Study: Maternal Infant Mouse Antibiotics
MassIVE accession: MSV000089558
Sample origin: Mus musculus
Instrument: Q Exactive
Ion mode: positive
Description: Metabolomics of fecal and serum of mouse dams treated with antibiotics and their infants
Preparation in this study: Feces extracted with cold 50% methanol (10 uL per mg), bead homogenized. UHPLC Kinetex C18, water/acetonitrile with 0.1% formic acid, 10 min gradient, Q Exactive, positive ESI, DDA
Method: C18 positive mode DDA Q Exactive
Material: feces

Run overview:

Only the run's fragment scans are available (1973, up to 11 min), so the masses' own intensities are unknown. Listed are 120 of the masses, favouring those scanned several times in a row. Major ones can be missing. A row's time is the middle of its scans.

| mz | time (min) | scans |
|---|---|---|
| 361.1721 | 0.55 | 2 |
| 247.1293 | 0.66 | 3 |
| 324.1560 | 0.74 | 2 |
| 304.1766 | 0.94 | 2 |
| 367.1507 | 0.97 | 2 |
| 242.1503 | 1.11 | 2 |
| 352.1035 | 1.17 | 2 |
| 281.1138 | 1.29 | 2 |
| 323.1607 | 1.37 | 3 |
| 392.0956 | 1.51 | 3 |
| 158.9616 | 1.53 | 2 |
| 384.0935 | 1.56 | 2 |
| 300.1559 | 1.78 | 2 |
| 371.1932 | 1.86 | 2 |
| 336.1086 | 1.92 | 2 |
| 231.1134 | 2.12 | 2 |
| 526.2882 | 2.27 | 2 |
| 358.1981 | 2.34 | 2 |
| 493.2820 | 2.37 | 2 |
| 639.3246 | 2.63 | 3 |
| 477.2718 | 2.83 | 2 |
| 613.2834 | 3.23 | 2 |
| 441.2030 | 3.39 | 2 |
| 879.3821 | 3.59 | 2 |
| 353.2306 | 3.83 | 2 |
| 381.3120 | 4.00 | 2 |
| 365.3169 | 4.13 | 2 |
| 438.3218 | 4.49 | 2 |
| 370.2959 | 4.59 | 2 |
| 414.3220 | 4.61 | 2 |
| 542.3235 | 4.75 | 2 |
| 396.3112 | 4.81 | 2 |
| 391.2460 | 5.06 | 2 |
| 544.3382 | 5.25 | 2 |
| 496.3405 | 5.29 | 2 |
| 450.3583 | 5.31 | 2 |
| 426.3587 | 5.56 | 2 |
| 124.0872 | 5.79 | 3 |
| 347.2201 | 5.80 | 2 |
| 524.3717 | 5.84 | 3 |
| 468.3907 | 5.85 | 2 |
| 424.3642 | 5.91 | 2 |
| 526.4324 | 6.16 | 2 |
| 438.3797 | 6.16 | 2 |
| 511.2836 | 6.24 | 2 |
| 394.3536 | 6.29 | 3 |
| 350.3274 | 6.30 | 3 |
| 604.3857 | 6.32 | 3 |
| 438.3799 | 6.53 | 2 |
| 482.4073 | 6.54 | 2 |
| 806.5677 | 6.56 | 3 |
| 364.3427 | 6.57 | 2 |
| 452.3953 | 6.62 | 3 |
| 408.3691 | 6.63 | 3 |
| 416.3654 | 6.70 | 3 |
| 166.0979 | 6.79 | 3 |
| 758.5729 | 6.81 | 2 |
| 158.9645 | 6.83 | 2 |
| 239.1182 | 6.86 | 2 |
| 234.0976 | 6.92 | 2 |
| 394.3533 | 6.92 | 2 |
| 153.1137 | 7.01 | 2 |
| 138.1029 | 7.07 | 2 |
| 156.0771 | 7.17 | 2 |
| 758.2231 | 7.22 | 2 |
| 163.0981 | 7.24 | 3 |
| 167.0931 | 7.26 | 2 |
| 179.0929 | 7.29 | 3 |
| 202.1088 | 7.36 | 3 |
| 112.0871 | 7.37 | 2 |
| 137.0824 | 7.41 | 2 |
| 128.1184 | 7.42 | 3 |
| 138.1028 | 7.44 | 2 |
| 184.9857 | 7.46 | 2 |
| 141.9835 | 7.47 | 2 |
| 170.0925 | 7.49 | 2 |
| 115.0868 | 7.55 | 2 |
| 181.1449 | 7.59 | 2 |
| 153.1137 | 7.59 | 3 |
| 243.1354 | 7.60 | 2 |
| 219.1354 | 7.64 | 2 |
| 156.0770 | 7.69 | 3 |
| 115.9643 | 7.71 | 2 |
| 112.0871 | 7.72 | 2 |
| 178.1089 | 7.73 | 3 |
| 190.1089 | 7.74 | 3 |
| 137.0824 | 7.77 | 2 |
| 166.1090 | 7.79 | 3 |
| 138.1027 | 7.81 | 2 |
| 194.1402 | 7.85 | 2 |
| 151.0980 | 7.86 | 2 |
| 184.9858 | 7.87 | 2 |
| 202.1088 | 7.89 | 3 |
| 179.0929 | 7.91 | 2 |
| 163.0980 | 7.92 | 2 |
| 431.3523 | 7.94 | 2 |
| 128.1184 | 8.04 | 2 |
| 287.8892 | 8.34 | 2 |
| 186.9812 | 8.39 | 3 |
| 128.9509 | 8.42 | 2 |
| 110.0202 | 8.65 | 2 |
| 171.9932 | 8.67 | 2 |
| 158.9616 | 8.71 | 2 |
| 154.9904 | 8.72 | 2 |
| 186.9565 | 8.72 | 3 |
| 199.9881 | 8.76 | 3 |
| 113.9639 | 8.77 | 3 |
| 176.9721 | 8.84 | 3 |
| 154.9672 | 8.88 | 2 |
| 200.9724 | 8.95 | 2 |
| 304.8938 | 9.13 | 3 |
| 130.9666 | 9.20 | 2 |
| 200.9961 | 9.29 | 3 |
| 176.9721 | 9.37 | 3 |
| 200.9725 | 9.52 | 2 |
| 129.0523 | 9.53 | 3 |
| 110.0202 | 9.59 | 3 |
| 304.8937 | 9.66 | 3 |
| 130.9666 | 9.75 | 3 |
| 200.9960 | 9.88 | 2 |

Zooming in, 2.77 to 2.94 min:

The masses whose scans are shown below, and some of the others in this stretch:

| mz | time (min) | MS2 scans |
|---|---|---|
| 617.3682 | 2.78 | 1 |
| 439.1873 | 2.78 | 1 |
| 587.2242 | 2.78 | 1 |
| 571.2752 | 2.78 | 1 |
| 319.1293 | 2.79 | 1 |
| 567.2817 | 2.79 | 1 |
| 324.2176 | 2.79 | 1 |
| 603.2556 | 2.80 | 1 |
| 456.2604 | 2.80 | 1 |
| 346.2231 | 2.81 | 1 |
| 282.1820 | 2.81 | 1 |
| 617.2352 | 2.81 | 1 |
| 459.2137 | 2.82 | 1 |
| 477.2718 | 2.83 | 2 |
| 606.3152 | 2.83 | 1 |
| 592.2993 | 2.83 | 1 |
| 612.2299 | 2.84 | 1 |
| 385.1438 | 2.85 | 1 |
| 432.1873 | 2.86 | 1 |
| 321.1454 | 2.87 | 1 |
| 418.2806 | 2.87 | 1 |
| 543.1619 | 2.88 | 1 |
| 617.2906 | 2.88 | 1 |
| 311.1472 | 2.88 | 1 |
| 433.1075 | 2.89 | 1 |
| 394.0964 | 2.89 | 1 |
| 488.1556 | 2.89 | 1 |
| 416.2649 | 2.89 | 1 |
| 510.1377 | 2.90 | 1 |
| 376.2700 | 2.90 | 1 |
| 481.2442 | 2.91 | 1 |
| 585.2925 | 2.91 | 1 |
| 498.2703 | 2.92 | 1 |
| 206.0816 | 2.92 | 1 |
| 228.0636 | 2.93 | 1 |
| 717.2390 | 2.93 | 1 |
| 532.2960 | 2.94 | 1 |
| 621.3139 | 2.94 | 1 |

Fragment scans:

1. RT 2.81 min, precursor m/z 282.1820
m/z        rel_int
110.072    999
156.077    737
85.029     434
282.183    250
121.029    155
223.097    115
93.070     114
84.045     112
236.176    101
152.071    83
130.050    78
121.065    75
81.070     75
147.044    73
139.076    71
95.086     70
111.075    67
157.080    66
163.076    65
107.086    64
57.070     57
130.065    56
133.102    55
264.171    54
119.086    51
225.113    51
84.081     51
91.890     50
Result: C14H23N3O3, [M+H]+: C(CCC)CCCC(=O)NC(Cc1c[nH]cn1)C(=O)O or an isomer (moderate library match).
Annotated peaks: 282.183 = precursor | 264.171 = C14H22N3O2+ loss of H2O | 236.176 = C13H22N3O+ loss of CH2O2 | 156.077 = C6H10N3O2+ | 133.102 = C10H13+ | 130.050 = C5H8NO3+ | 121.065 = C8H9O+ | 119.086 = C9H11+ | 110.072 = C5H8N3+ | 107.086 = C8H11+ | 95.086 = C7H11+ | 93.070 = C7H9+ | 84.045 = C4H6NO+ | 81.070 = C6H9+ | 57.070 = C4H9+

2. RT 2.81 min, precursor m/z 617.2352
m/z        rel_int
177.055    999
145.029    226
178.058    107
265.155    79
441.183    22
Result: Ion formula C30H37N2O12+; adduct and structure open. Estimated probability 0.99.
Annotated peaks: 265.155 = C14H21N2O3+ | 177.055 = C10H9O3+ | 145.029 = C9H5O2+

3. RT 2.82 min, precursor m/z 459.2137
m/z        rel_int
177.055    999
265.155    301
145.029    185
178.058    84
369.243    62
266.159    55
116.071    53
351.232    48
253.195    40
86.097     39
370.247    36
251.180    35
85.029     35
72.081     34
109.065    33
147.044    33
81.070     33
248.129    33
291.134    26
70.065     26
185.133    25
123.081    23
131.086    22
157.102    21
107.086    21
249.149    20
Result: C24H31N2O7+; most likely C24H30N2O7 as [M+H]+. No structure assigned. Estimated probability 0.88.
Annotated peaks: 265.155 = C14H21N2O3+ | 177.055 = C10H9O3+ | 145.029 = C9H5O2+ | 116.071 = C5H10NO2+

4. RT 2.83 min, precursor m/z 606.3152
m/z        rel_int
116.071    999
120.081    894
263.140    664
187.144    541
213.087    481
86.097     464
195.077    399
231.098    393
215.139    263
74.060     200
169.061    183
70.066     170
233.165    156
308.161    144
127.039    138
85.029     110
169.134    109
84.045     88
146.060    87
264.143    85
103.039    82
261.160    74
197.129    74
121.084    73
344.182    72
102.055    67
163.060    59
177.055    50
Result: C29H44N5O9+; most likely C29H43N5O9 as [M+H]+. No structure assigned. Estimated probability 0.98.
Annotated peaks: 344.182 = C15H26N3O6+ | 308.161 = C15H22N3O4+ | 263.140 = C14H19N2O3+ | 261.160 = C15H21N2O2+ | 233.165 = C14H21N2O+ | 231.098 = C9H15N2O5+ | 215.139 = C10H19N2O3+ | 213.087 = C9H13N2O4+ | 197.129 = C10H17N2O2+ | 195.077 = C9H11N2O3+ | 187.144 = C9H19N2O2+ | 177.055 = C10H9O3+ | 169.134 = C9H17N2O+ | 169.061 = C7H9N2O3+ | 163.060 = C6H11O5+ | 146.060 = C9H8NO+ | 127.039 = C6H7O3+ | 120.081 = C8H10N+ | 116.071 = C5H10NO2+ | 103.039 = C4H7O3+ | 102.055 = C4H8NO2+ | 86.097 = C5H12N+ | 85.029 = C4H5O2+ | 84.045 = C4H6NO+ | 74.060 = C3H8NO+ | 70.066 = C4H8N+
Chance of each structure for C29H43N5O9 [M+H]+: 0.11 CC(C)CC(NC(=O)C(NC(=O)CCC(N)C(=O)O)C(C)O)C(=O)NC(Cc1ccccc1)C(=O)N1CCCC1C(=O)O (in silico) | 0.06 CC(C)CC(NC(=O)C(NC(=O)C(N)CCC(=O)O)C(C)O)C(=O)NC(Cc1ccccc1)C(=O)N1CCCC1C(=O)O (in silico) | 0.83 none of these

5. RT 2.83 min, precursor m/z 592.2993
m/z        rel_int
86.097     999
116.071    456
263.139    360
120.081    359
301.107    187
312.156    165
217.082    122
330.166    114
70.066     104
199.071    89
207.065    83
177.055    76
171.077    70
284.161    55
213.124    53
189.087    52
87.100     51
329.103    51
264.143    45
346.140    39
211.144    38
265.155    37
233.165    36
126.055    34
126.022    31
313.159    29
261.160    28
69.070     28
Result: C28H42N5O9+; most likely C28H41N5O9 as [M+H]+. No structure assigned. Estimated probability 0.99. Class: Polypeptides.
Annotated peaks: 330.166 = C14H24N3O6+ | 329.103 = C18H17O6+ | 312.156 = C14H22N3O5+ | 301.107 = C17H17O5+ | 284.161 = C13H22N3O4+ | 263.139 = C14H19N2O3+ | 217.082 = C8H13N2O5+ | 213.124 = C10H17N2O3+ | 207.065 = C11H11O4+ | 199.071 = C8H11N2O4+ | 189.087 = C7H13N2O4+ | 177.055 = C10H9O3+ | 171.077 = C7H11N2O3+ | 120.081 = C8H10N+ | 116.071 = C5H10NO2+ | 86.097 = C5H12N+ | 70.066 = C4H8N+
Chance of each structure for C28H41N5O9 [M+H]+: 0.15 CCC(C)C(NC(=O)C(NC(=O)C(N)CC(=O)O)C(C)O)C(=O)NC(Cc1ccccc1)C(=O)N1CCCC1C(=O)O (in silico) | 0.85 none of these

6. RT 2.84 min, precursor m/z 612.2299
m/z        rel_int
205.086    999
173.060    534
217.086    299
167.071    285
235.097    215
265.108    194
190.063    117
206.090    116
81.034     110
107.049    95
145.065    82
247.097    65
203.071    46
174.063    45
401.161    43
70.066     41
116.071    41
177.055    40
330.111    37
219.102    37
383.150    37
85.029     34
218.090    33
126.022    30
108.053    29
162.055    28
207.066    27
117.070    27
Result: C28H38NO14+; most likely C28H34O14 as [M+NH4]+. No structure assigned. Estimated probability 0.99. Class: Lignan glycosides.
Annotated peaks: 401.161 = C22H25O7+ | 265.108 = C14H17O5+ | 247.097 = C14H15O4+ | 235.097 = C13H15O4+ | 217.086 = C13H13O3+ | 205.086 = C12H13O3+ | 203.071 = C12H11O3+ | 190.063 = C11H10O3+• | 177.055 = C10H9O3+ | 173.060 = C11H9O2+ | 167.071 = C9H11O3+ | 145.065 = C10H9O+ | 107.049 = C7H7O+ | 81.034 = C5H5O+
Chance of each structure for C28H34O14 [M+NH4]+: 0.10 COc1cc(C2OCC3C(c4cc(OC)c(OC5OC(C(=O)O)C(O)C(O)C5O)c(OC)c4)OCC23)cc(OC)c1O (in silico) | 0.90 none of these

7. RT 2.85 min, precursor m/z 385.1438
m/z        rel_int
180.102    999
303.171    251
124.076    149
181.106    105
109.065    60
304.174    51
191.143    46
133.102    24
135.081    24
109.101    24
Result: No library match. Formula candidates: C17H25N2O6S+, score 0.15. Fragments with one fitting formula: 124.076 C7H10NO+, 109.065 C7H9O+.

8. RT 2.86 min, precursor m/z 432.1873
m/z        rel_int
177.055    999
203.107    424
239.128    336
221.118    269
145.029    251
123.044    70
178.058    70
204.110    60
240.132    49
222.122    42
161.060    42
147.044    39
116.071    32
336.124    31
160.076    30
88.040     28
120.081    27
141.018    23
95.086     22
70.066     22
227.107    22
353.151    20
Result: C19H30NO10+; most likely C19H26O10 as [M+NH4]+. No structure assigned. Estimated probability 0.97.
Annotated peaks: 239.128 = C13H19O4+ | 221.118 = C13H17O3+ | 203.107 = C13H15O2+ | 177.055 = C10H9O3+ | 161.060 = C10H9O2+ | 145.029 = C9H5O2+ | 123.044 = C7H7O2+

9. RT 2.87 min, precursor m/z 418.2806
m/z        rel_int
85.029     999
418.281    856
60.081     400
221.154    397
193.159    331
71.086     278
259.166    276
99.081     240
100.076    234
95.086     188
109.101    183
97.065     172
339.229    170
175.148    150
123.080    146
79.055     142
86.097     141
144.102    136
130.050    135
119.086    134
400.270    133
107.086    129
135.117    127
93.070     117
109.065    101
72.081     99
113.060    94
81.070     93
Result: A weak lead: CAR 14:1;O3, C21H39NO7, [M+H]+. Estimated probability 0.67.
Annotated peaks: 418.281 = precursor | 400.270 = C21H38NO6+ loss of H2O | 221.154 = C14H21O2+ | 193.159 = C13H21O+ | 175.148 = C13H19+ | 144.102 = C7H14NO2+ | 135.117 = C10H15+ | 130.050 = C5H8NO3+ | 123.080 = C8H11O+ | 119.086 = C9H11+ | 113.060 = C6H9O2+ | 109.101 = C8H13+ | 109.065 = C7H9O+ | 107.086 = C8H11+ | 100.076 = C5H10NO+ | 99.081 = C6H11O+ | 97.065 = C6H9O+ | 95.086 = C7H11+ | 93.070 = C7H9+ | 86.097 = C5H12N+ | 85.029 = C4H5O2+ | 81.070 = C6H9+ | 79.055 = C6H7+ | 72.081 = C4H10N+ | 71.086 = C5H11+ | 60.081 = C3H10N+

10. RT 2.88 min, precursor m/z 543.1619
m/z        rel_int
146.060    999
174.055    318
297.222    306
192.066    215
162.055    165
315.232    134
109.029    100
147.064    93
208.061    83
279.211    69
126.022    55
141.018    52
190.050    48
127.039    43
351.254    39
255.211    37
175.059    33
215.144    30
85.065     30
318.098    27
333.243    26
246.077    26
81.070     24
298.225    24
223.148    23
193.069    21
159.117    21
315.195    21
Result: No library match. No confident formula. Fragments with one fitting formula: 141.018 C6H5O4+, 109.029 C6H5O2+.

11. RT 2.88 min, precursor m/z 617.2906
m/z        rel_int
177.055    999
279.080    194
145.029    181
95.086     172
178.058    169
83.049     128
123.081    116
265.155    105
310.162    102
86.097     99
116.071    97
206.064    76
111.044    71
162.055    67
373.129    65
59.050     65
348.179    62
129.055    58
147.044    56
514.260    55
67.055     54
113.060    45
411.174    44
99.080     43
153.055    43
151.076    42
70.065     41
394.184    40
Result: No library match. Formula candidates: C32H45N2O8S+, score 0.19. Fragments with one fitting formula: 129.055 C6H9O3+, 123.081 C8H11O+, 116.071 C5H10NO2+, 111.044 C6H7O2+, 95.086 C7H11+, 86.097 C5H12N+, 83.049 C5H7O+, 67.055 C5H7+, 59.050 C3H7O+.

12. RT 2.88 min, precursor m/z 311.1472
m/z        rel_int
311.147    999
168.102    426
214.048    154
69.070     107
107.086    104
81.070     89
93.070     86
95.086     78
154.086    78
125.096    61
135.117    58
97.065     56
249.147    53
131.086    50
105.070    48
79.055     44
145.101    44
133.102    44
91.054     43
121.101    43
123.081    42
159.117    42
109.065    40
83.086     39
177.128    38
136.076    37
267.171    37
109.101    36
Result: Best ion formula, uncertain: C14H24NaO6+. This scan alone may not settle the call. Estimated probability 0.78.
Annotated peaks: 311.147 = precursor | 249.147 = C13H22NaO3+ loss of CH2O3 | 177.128 = C12H17O+ | 159.117 = C12H15+ | 145.101 = C11H13+ | 135.117 = C10H15+ | 133.102 = C10H13+ | 131.086 = C10H11+ | 125.096 = C8H13O+ | 123.081 = C8H11O+ | 121.101 = C9H13+ | 109.101 = C8H13+ | 109.065 = C7H9O+ | 107.086 = C8H11+ | 105.070 = C8H9+ | 97.065 = C6H9O+ | 95.086 = C7H11+ | 93.070 = C7H9+ | 91.054 = C7H7+ | 83.086 = C6H11+ | 81.070 = C6H9+ | 79.055 = C6H7+ | 69.070 = C5H9+

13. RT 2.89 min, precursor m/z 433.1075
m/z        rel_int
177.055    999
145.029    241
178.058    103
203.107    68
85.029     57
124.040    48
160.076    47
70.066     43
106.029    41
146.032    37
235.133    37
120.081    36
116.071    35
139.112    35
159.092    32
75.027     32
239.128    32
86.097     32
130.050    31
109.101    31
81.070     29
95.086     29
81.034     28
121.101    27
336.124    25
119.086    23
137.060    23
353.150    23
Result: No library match. Formula candidates: C20H21N2O7S+, score 0.44. Fragments with one fitting formula: 85.029 C4H5O2+.

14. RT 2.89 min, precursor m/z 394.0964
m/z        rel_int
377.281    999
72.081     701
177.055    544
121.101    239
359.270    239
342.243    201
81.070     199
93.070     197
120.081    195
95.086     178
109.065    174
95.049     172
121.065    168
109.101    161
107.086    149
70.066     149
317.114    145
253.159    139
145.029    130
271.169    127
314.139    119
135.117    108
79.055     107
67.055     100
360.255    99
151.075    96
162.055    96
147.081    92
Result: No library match. No confident formula. Losses from the precursor: SO3 to 314.139. Fragments with one fitting formula: 135.117 C10H15+, 121.101 C9H13+, 121.065 C8H9O+, 120.081 C8H10N+, 109.101 C8H13+, 109.065 C7H9O+, 107.086 C8H11+, 95.086 C7H11+, 95.049 C6H7O+, 93.070 C7H9+, 81.070 C6H9+, 79.055 C6H7+, 72.081 C4H10N+, 70.066 C4H8N+, 67.055 C5H7+. Commonly read as 120.081 (phenylalanine immonium), though other structures fit.

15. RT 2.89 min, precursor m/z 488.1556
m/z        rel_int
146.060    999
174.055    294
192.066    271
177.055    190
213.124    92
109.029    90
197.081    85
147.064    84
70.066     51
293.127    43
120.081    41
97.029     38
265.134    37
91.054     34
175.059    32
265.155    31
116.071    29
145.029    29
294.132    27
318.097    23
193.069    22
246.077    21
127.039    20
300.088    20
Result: C24H26NO10+; most likely C24H25NO10 as [M+H]+. No structure assigned. Estimated probability 0.87.
Annotated peaks: 197.081 = C10H13O4+ | 192.066 = C10H10NO3+ | 177.055 = C10H9O3+ | 174.055 = C10H8NO2+ | 146.060 = C9H8NO+ | 120.081 = C8H10N+ | 109.029 = C6H5O2+ | 70.066 = C4H8N+

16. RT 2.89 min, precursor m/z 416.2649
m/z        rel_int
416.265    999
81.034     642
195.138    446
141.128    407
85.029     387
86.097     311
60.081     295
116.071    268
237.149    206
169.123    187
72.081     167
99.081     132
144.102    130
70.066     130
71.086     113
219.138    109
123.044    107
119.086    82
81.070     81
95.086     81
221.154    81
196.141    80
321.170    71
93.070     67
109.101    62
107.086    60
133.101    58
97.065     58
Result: C21H38NO7+; most likely C21H37NO7 as [M+H]+. No structure assigned. Estimated probability 0.72.
Annotated peaks: 416.265 = precursor | 321.170 = C18H25O5+ | 237.149 = C14H21O3+ | 221.154 = C14H21O2+ | 219.138 = C14H19O2+ | 195.138 = C12H19O2+ | 169.123 = C10H17O2+ | 144.102 = C7H14NO2+ | 141.128 = C9H17O+ | 133.101 = C10H13+ | 123.044 = C7H7O2+ | 119.086 = C9H11+ | 116.071 = C5H10NO2+ | 109.101 = C8H13+ | 107.086 = C8H11+ | 99.081 = C6H11O+ | 97.065 = C6H9O+ | 95.086 = C7H11+ | 93.070 = C7H9+ | 86.097 = C5H12N+ | 85.029 = C4H5O2+ | 81.070 = C6H9+ | 81.034 = C5H5O+ | 72.081 = C4H10N+ | 71.086 = C5H11+ | 70.066 = C4H8N+ | 60.081 = C3H10N+

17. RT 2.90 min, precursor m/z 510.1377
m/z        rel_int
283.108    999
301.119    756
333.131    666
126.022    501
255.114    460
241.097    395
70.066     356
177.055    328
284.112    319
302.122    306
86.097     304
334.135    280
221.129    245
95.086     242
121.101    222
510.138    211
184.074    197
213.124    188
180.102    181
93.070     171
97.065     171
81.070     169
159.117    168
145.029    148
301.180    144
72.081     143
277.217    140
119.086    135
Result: Elutes with scan 15, and together they fit one molecule, C24H25NO10, as [M+H]+ there and [M+Na]+ here. The ion is then C24H25NNaO10+.

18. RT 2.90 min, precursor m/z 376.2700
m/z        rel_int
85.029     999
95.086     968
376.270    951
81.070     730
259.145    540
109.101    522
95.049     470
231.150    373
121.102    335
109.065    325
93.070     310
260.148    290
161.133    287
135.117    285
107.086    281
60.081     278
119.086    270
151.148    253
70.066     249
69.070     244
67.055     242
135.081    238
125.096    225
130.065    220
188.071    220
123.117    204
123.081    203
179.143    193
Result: Lipid: CAR 12:0;O2 (C19H37NO6, [M+H]+).
Annotated peaks: 376.270 = precursor | 179.143 = C12H19O+ | 161.133 = C12H17+ | 151.148 = C11H19+ | 135.117 = C10H15+ | 135.081 = C9H11O+ | 130.065 = C9H8N+ | 125.096 = C8H13O+ | 123.117 = C9H15+ | 123.081 = C8H11O+ | 121.102 = C9H13+ | 119.086 = C9H11+ | 109.101 = C8H13+ | 109.065 = C7H9O+ | 107.086 = C8H11+ | 95.086 = C7H11+ | 95.049 = C6H7O+ | 93.070 = C7H9+ | 85.029 = C4H5O2+ | 81.070 = C6H9+ | 70.066 = C4H8N+ | 69.070 = C5H9+ | 67.055 = C5H7+ | 60.081 = C3H10N+

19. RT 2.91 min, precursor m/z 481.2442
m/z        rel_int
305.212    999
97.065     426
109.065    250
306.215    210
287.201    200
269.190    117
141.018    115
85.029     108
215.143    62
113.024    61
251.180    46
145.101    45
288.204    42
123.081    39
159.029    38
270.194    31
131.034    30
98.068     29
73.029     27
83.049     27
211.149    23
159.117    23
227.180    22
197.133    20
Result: C25H37O9+; most likely C25H36O9 as [M+H]+. No structure assigned. Estimated probability 0.91.
Annotated peaks: 305.212 = C19H29O3+ | 287.201 = C19H27O2+ | 269.190 = C19H25O+ | 251.180 = C19H23+ | 215.143 = C15H19O+ | 145.101 = C11H13+ | 141.018 = C6H5O4+ | 113.024 = C5H5O3+ | 109.065 = C7H9O+ | 97.065 = C6H9O+ | 85.029 = C4H5O2+
Chance of each structure for C25H36O9 [M+H]+: 0.05 CC12CCC(=O)C=C1CCC1C2CCC2(C)C1CC(O)C2OC1OC(C(=O)O)C(O)C(O)C1O (in silico) | 0.05 CC12CCC(=O)C=C1CCC1C2CCC2(C)C(O)C(OC3OC(C(=O)O)C(O)C(O)C3O)CC12 (in silico) | 0.90 none of these

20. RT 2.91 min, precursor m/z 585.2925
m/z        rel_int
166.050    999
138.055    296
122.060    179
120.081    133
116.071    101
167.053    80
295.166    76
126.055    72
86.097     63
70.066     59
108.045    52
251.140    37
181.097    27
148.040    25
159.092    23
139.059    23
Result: Best ion formula, uncertain: C30H41N4O8+. This ion alone may not settle the call. Estimated probability 0.76.
Annotated peaks: 295.166 = C15H23N2O4+ | 166.050 = C8H8NO3+ | 138.055 = C7H8NO2+ | 126.055 = C6H8NO2+ | 122.060 = C7H8NO+ | 120.081 = C8H10N+ | 116.071 = C5H10NO2+ | 108.045 = C6H6NO+ | 86.097 = C5H12N+ | 70.066 = C4H8N+

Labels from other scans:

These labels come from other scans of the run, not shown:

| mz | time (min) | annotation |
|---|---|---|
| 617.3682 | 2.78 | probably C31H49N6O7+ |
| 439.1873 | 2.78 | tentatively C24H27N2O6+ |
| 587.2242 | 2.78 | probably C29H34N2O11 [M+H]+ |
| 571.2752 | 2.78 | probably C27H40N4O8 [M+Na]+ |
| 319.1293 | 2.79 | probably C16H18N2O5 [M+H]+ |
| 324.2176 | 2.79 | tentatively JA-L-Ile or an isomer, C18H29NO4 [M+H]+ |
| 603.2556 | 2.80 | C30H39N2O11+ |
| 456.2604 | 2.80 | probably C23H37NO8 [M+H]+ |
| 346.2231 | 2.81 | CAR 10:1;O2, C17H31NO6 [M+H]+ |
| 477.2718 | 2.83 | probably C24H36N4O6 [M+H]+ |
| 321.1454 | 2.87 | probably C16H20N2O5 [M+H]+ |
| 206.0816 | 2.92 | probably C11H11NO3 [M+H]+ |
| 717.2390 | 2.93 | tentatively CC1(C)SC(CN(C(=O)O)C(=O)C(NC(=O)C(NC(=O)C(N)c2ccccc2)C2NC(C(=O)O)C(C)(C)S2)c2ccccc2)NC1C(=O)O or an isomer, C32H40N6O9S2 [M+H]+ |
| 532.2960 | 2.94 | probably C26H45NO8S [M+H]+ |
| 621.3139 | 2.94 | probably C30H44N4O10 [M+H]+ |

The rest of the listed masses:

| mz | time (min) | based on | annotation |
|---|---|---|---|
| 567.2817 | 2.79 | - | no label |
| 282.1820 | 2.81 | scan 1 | tentatively CCCCCCCC(=O)NC(Cc1c[nH]cn1)C(=O)O or an isomer, C14H23N3O3 [M+H]+ |
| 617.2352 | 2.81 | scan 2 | C30H37N2O12+ |
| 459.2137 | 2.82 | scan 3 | probably C24H30N2O7 [M+H]+ |
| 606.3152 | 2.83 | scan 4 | probably C29H43N5O9 [M+H]+ |
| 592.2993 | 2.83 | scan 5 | probably C28H41N5O9 [M+H]+ |
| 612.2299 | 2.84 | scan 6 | probably C28H34O14 [M+NH4]+ |
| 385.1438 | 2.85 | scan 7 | no label |
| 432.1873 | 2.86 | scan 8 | probably C19H26O10 [M+NH4]+ |
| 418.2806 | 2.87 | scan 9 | tentatively CAR 14:1;O3, C21H39NO7 [M+H]+ |
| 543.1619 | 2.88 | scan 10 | no label |
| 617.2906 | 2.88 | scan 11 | no label |
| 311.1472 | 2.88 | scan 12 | tentatively C14H24NaO6+ |
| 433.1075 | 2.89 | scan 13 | no label |
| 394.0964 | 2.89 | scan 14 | no label |
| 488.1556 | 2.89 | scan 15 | probably C24H25NO10 [M+H]+ |
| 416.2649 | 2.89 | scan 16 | probably C21H37NO7 [M+H]+ |
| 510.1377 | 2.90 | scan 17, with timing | probably [M+Na]+ of the molecule that gives 488.1556 (C24H25NO10) |
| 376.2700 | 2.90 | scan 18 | CAR 12:0;O2, C19H37NO6 [M+H]+ |
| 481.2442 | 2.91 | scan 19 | probably C25H36O9 [M+H]+ |
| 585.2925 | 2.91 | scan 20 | tentatively C30H41N4O8+ |
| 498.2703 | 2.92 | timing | probably [M+NH4]+ of the molecule that gives 481.2442 (C25H36O9) |
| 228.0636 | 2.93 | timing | probably [M+Na]+ of the molecule that gives 206.0816 (C11H11NO3) |

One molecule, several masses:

- At 2.89 min, 2 masses probably come from one molecule, C24H25NO10: 488.1556 [M+H]+ and 510.1377 [M+Na]+.
- At 2.91 min, 2 masses probably come from one molecule, C25H36O9: 481.2442 [M+H]+ and 498.2703 [M+NH4]+.
- At 2.92 min, 2 masses probably come from one molecule, C11H11NO3: 206.0816 [M+H]+ and 228.0636 [M+Na]+.